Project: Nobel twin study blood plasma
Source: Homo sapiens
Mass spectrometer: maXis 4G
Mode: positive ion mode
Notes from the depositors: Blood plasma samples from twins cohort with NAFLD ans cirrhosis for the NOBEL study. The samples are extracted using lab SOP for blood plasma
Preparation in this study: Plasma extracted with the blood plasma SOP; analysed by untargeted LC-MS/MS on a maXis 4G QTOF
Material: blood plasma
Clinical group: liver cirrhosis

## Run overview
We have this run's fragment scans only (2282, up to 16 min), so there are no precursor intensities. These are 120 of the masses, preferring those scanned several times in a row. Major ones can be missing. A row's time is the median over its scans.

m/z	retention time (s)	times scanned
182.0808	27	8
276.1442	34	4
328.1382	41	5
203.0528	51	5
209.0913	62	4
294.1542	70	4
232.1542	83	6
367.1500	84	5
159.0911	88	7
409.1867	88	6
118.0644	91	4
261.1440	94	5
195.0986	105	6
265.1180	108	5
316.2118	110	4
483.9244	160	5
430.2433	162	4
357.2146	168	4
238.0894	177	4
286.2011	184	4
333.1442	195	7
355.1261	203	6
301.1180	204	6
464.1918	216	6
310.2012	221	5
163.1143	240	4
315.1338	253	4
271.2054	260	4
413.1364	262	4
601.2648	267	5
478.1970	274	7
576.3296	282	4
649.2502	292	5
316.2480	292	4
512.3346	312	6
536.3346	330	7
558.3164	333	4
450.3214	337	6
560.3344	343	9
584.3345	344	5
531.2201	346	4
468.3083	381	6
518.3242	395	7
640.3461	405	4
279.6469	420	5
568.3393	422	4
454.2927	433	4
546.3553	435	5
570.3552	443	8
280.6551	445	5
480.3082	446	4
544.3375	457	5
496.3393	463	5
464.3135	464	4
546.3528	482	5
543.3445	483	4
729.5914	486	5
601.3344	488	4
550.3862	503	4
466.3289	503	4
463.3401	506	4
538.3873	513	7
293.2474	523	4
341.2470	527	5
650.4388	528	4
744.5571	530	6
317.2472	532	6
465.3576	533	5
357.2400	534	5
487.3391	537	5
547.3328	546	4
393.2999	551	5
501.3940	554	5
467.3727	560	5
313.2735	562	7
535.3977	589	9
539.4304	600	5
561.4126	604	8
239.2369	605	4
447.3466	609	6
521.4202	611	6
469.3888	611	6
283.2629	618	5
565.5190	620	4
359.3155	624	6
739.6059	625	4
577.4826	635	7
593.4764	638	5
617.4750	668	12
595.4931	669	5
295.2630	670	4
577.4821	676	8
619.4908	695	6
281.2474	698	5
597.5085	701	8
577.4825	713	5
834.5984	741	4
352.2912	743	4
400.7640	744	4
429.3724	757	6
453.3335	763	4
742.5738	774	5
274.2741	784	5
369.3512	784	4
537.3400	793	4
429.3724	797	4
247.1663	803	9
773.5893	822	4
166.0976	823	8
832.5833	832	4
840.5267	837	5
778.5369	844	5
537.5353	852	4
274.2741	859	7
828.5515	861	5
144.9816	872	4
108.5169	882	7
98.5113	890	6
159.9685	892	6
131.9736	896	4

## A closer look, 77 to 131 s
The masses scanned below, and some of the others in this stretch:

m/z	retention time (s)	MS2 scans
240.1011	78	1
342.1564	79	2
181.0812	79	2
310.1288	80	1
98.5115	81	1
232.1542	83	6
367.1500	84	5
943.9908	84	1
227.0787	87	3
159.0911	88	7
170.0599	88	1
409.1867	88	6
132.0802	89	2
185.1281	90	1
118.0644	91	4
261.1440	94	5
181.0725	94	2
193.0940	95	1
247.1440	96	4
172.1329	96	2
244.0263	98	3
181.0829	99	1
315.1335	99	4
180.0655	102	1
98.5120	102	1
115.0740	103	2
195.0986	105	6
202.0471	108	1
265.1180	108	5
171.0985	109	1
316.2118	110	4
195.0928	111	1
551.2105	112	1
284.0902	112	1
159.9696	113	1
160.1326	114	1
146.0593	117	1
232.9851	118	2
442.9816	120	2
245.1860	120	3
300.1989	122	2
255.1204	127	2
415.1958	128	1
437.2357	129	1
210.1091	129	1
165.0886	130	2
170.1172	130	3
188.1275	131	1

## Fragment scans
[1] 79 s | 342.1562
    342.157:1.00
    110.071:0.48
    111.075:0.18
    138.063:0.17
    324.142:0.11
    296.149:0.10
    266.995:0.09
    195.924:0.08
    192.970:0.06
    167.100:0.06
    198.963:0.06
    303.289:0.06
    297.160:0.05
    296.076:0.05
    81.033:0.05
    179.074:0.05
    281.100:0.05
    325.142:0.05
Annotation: Losses from the precursor: CH2O2 to 296.149. Small ions: 110.071 C5H8N3+. Commonly read as 110.071 (histidine immonium), though other structures fit. No confident formula. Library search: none.

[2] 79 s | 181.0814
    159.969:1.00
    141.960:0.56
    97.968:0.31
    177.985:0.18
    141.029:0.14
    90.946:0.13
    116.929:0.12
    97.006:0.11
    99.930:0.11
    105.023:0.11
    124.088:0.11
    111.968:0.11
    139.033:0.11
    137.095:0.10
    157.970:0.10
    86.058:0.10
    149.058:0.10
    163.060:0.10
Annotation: Losses from the precursor: C3H6 to 139.033. No confident formula. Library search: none.

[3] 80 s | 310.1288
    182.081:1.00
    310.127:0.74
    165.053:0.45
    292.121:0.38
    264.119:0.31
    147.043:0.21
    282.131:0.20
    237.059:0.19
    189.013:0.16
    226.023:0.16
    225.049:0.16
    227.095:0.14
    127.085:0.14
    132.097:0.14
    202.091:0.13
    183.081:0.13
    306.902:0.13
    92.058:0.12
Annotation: Best ion formula, uncertain: C15H20NO6+.

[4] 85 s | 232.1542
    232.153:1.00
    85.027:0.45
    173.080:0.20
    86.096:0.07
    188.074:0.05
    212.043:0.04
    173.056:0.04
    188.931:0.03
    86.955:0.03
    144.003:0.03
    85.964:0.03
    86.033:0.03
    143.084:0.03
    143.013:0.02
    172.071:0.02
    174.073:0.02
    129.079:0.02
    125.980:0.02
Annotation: The ion is C11H22NO4+.

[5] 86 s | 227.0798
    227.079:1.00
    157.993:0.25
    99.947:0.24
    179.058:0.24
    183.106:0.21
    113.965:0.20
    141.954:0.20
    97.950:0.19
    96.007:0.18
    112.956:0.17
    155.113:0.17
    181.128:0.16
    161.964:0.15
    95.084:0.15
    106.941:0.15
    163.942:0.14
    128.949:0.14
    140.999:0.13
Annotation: Best ion formula, uncertain: C11H12N2NaO2+. This ion alone may not settle the call. Some main peaks are unassigned, so the spectrum may be mixed.

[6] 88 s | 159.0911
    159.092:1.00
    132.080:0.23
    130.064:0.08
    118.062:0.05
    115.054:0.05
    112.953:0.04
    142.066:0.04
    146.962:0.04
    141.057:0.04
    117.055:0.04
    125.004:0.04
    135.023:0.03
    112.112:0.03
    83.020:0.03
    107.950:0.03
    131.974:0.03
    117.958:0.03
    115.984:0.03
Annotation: Ion C10H11N2+, likely [M+H]+ of C10H10N2; structure open.

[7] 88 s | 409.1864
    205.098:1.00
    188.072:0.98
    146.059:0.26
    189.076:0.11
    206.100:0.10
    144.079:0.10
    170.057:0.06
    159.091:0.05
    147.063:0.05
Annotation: The ion is C22H25N4O4+. This scan alone may not settle the call.

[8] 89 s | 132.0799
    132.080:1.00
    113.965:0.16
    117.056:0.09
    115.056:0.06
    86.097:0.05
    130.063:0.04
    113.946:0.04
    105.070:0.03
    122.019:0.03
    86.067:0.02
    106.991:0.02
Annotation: Best ion formula, uncertain: C9H10N+. This scan alone may not settle the call.

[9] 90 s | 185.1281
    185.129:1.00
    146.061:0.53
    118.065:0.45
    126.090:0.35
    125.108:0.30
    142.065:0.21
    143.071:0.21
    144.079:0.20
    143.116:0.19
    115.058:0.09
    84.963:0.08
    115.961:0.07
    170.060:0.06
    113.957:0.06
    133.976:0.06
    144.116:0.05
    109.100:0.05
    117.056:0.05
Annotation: The ion is C9H17N2O2+.

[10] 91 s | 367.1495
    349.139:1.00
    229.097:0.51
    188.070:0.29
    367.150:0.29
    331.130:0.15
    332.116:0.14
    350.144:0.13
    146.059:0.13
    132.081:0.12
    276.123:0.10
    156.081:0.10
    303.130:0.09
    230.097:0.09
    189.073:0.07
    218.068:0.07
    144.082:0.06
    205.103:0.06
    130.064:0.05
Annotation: [M+H]+ of C17H22N2O7; probably 1-beta-D-Glucopyranosyl-L-tryptophan, NC(Cc1cn(C2OC(CO)C(O)C(O)C2O)c2ccccc12)C(=O)O or a near isomer. Confidence 0.82.
Peaks: 367.150 C17H23N2O7+ (precursor); 349.139 C17H21N2O6+ (loss of H2O); 276.123 C15H18NO4+ (loss of C2H5NO3); 229.097 C13H13N2O2+; 188.070 C11H10NO2+; 156.081 C11H10N+; 146.059 C9H8NO+; 132.081 C9H10N+; 130.064 C9H8N+

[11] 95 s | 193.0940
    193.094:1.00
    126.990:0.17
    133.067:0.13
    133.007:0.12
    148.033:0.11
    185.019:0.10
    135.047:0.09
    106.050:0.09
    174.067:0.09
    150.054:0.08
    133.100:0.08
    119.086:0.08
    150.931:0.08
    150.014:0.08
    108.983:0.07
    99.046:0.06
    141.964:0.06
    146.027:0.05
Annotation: Best ion formula, uncertain: C8H14N2NaO2+. This scan alone may not settle the call.

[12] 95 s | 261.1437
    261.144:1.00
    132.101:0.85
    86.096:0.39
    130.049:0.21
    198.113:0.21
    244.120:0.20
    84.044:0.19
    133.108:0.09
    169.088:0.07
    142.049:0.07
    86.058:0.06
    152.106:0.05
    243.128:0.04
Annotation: [M+H]+ of C11H20N2O5; a weak lead is gamma-Glutamylleucine, CC(C)CC(NC(=O)CCC(N)C(=O)O)C(=O)O or something close to it. Confidence 0.54. Class: Carboxylic acids and derivatives.
Peaks: 261.144 C11H21N2O5+ (precursor); 152.106 C9H14NO+; 142.049 C6H8NO3+; 132.101 C6H14NO2+; 130.049 C5H8NO3+; 86.096 C5H12N+; 84.044 C4H6NO+

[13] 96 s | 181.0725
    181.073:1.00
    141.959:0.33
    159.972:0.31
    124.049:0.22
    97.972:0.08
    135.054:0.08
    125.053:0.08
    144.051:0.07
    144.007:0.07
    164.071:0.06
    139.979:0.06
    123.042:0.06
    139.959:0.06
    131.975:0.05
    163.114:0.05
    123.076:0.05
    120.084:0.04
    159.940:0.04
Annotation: Likely inorganic or metal-containing ion. Confidence 0.80.

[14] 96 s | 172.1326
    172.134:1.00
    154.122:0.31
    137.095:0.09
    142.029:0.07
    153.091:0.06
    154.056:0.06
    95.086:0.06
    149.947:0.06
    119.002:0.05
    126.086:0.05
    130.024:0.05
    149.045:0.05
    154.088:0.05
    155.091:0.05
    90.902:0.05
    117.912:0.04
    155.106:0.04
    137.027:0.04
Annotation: Losses from the precursor: NH3 to 155.106, H2O to 154.122, H2O + NH3 to 137.095. Tentative formulas, best first: C9H18NO2+, score 0.76. The first would be C9H17NO2 as [M+H]+. Under C9H18NO2+: peaks explained: 155.106 C9H15O2+, 154.122 C9H16NO+, 137.095 C9H13O+, 95.086 C7H11+. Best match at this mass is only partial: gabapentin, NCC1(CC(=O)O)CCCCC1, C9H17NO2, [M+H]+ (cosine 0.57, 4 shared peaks).

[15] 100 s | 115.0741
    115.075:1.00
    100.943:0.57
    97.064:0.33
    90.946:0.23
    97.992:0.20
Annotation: Ion C6H11O2+, likely [M+H]+ of C6H10O2; structure open.

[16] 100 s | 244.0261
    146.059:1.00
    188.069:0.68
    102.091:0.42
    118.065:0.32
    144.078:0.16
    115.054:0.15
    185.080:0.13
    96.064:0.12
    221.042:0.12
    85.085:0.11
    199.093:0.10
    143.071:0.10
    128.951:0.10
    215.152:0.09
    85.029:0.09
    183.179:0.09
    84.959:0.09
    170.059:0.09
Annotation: Best ion formula, uncertain: C9H10NO5S+. This scan alone may not settle the call.

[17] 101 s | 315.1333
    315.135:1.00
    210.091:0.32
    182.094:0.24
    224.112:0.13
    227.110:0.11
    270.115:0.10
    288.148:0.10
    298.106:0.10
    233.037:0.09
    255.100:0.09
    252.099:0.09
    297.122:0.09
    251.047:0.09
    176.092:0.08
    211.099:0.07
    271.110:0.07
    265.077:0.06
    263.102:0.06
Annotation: Losses from the precursor: NH3 to 298.106, H2O to 297.122. No confident formula. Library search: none.

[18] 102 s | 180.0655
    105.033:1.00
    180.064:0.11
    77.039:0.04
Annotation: The ion is C9H10NO3+. Confidence 0.98. Class: Benzene and substituted derivatives. This scan alone may not settle the call.
Peaks: 180.064 C9H10NO3+ (precursor); 105.033 C7H5O+ (loss of C2H5NO2); 77.039 C6H5+

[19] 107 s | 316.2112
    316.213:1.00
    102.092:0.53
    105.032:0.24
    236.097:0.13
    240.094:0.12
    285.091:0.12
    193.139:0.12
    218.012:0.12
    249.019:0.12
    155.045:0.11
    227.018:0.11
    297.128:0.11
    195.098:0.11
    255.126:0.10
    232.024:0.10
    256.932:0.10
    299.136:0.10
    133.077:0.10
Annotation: No confident formula. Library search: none.

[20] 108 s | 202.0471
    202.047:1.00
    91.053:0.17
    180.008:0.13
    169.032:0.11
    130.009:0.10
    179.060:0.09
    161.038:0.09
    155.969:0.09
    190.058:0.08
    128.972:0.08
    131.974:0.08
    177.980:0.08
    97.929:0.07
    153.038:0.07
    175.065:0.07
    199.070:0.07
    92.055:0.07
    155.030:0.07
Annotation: The ion is C9H9NNaO3+. This ion alone may not settle the call.

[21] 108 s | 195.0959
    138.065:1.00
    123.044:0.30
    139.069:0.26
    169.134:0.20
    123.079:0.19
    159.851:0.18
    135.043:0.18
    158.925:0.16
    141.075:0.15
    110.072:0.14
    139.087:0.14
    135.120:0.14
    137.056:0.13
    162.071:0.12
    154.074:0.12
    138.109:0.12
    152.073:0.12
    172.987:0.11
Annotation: Small ions: 138.065 C6H8N3O+. No confident formula. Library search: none.

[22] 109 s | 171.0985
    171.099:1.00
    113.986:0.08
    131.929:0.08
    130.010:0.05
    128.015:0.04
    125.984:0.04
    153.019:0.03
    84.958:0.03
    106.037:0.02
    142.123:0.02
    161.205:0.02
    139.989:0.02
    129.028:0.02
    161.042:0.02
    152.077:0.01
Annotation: Best ion formula, uncertain: C7H16NaO3+. This ion alone may not settle the call.

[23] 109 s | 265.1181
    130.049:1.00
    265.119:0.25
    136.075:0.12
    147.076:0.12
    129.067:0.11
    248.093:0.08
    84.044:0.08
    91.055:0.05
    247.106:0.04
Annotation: [M+H]+, C13H16N2O4, NC(=O)CCC(NC(=O)Cc1ccccc1)C(=O)O, Phenylacetylglutamine [level 2].
Peaks: 265.119 C13H17N2O4+ (precursor); 147.076 C5H11N2O3+ from *NC(CCC(N)=O)C(=O)O; 136.075 C8H10NO+ from *NC(=O)Cc1ccccc1; 130.049 C5H8NO3+ from *C(CCC(N)=O)C(=O)O; 91.055 C7H7+ benzyl/tropylium; 84.044 C4H6NO+

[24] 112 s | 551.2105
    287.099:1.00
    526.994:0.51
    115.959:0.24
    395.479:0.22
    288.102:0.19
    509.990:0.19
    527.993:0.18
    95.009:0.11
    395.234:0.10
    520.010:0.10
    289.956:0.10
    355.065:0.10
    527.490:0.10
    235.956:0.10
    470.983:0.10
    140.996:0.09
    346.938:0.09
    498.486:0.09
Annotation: Elutes with scan 23, and the two masses fit one molecule, C13H16N2O4, as [M+H]+ there and [2M+Na]+ here. That would make the ion C26H32N4NaO8+.

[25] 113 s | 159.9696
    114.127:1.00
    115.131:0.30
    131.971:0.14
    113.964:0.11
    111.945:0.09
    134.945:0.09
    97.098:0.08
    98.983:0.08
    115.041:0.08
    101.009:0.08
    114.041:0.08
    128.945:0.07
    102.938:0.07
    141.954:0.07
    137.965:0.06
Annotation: Best ion formula, uncertain: C4H2NO4S+. This scan alone may not settle the call. Some main peaks are unassigned, so the spectrum may be mixed.

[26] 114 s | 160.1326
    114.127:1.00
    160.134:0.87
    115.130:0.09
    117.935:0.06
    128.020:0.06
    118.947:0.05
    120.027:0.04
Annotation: The ion is C8H18NO2+. Confidence 0.94. Class: Carboxylic acids and derivatives. This scan alone may not settle the call.
Peaks: 160.134 C8H18NO2+ (precursor); 114.127 C7H16N+ (loss of CH2O2)

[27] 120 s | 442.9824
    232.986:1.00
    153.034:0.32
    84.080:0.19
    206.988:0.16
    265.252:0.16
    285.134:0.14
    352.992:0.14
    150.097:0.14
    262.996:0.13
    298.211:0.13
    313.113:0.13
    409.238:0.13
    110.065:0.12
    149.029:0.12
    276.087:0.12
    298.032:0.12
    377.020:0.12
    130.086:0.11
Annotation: Small ions: 130.086 C6H12NO2+, 84.080 C5H10N+. Commonly read as 84.080 (lysine or pipecolate immonium), though other structures fit. Tentative formulas, best first: C10H13N4O10P2S+, score 0.18. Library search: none.

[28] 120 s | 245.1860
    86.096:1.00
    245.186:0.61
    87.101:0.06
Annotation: [M+H]+ of C12H24N2O3; a weak lead is Leucylleucine, CC(C)CC(N)C(=O)NC(CC(C)C)C(=O)O or something close to it. Confidence 0.52. Class: Carboxylic acids and derivatives. This scan alone may not settle the call.
Structure candidates for C12H24N2O3 [M+H]+, most likely first: Leucylleucine, CC(C)CC(N)C(=O)NC(CC(C)C)C(=O)O 0.23; H-Leu-Ile-OH, CCC(C)C(NC(=O)C(N)CC(C)C)C(=O)O 0.04; H-Ile-Leu-OH, CCC(C)C(N)C(=O)NC(CC(C)C)C(=O)O 0.03; other 0.70
Peaks: 245.186 C12H25N2O3+ (precursor); 86.096 C5H12N+

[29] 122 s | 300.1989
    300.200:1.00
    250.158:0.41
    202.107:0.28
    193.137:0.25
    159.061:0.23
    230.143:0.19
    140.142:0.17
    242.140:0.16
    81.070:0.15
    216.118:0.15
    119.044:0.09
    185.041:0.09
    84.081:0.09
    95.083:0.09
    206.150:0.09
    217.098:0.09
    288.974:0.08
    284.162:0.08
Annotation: Small ions: 140.142 C9H18N+, 84.081 C5H10N+. Commonly read as 84.081 (lysine or pipecolate immonium), though other structures fit. No confident formula. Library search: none.

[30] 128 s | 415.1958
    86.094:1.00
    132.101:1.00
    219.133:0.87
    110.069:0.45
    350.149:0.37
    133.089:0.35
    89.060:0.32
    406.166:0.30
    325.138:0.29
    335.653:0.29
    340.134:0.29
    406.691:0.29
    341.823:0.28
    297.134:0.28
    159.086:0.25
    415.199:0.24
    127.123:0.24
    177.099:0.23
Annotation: Small ions: 132.101 C6H14NO2+, 127.123 C7H15N2+, 89.060 C4H9O2+. Commonly read as 89.060 (polyethylene glycol unit), though other structures fit. No confident formula. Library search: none.

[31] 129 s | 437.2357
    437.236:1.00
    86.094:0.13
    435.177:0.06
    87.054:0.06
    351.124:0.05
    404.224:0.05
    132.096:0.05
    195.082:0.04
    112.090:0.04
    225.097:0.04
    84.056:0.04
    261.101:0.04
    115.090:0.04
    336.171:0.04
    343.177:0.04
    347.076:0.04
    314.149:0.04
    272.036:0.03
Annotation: The ion is C18H38NaO10+. This ion alone may not settle the call.

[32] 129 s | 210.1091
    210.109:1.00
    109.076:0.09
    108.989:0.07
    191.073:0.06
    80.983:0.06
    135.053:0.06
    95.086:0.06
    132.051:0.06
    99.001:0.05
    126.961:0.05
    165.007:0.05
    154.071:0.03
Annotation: Best ion formula, uncertain: C9H17NNaO3+. This scan alone may not settle the call.

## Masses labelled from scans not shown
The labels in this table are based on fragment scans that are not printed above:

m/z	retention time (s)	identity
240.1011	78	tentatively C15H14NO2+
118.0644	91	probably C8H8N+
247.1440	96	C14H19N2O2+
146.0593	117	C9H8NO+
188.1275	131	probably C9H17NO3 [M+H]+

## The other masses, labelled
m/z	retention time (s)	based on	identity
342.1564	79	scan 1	unassigned
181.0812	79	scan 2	unassigned
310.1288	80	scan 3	tentatively C15H20NO6+
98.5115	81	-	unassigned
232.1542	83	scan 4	probably C11H22NO4+
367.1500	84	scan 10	likely 1-beta-D-Glucopyranosyl-L-tryptophan or an isomer, C17H22N2O7 [M+H]+
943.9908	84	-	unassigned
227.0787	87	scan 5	tentatively C11H12N2NaO2+ (the spectrum may be mixed)
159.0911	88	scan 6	probably C10H10N2 [M+H]+
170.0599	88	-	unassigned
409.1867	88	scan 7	probably C22H25N4O4+
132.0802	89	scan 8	tentatively C9H10N+
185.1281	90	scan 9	probably C9H17N2O2+
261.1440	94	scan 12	tentatively gamma-Glutamylleucine or an isomer, C11H20N2O5 [M+H]+
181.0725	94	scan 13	probably an inorganic or metal-containing ion
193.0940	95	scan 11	tentatively C8H14N2NaO2+
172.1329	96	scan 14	unassigned
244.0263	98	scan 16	tentatively C9H10NO5S+
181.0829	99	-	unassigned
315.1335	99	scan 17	unassigned
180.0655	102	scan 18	probably C9H10NO3+
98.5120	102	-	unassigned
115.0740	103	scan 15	probably C6H10O2 [M+H]+
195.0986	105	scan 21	unassigned
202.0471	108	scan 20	probably C9H9NNaO3+
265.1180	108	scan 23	putatively Phenylacetylglutamine, C13H16N2O4 [M+H]+
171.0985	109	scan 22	tentatively C7H16NaO3+
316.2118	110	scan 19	unassigned
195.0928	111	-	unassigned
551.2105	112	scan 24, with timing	probably [2M+Na]+ of the molecule that gives 265.1180 (putatively Phenylacetylglutamine)
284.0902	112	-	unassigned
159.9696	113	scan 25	tentatively C4H2NO4S+ (the spectrum may be mixed)
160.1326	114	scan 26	probably C8H18NO2+
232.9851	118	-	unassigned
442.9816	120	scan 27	unassigned
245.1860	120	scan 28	tentatively Leucylleucine or an isomer, C12H24N2O3 [M+H]+
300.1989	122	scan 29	unassigned
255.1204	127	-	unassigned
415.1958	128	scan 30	unassigned
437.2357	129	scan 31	probably C18H38NaO10+
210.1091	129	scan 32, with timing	probably [M+Na]+ of the molecule that gives 188.1275 (C9H17NO3)
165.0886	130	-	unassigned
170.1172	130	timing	probably [M+H-H2O]+ of the molecule that gives 188.1275 (C9H17NO3)

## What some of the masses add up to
- At 108 s, 2 masses probably come from one molecule, putatively Phenylacetylglutamine (C13H16N2O4): 265.1180 [M+H]+ and 551.2105 [2M+Na]+.
- At 131 s, 3 masses probably come from one molecule, C9H17NO3: 188.1275 [M+H]+, 210.1091 [M+Na]+ and 170.1172 [M+H-H2O]+.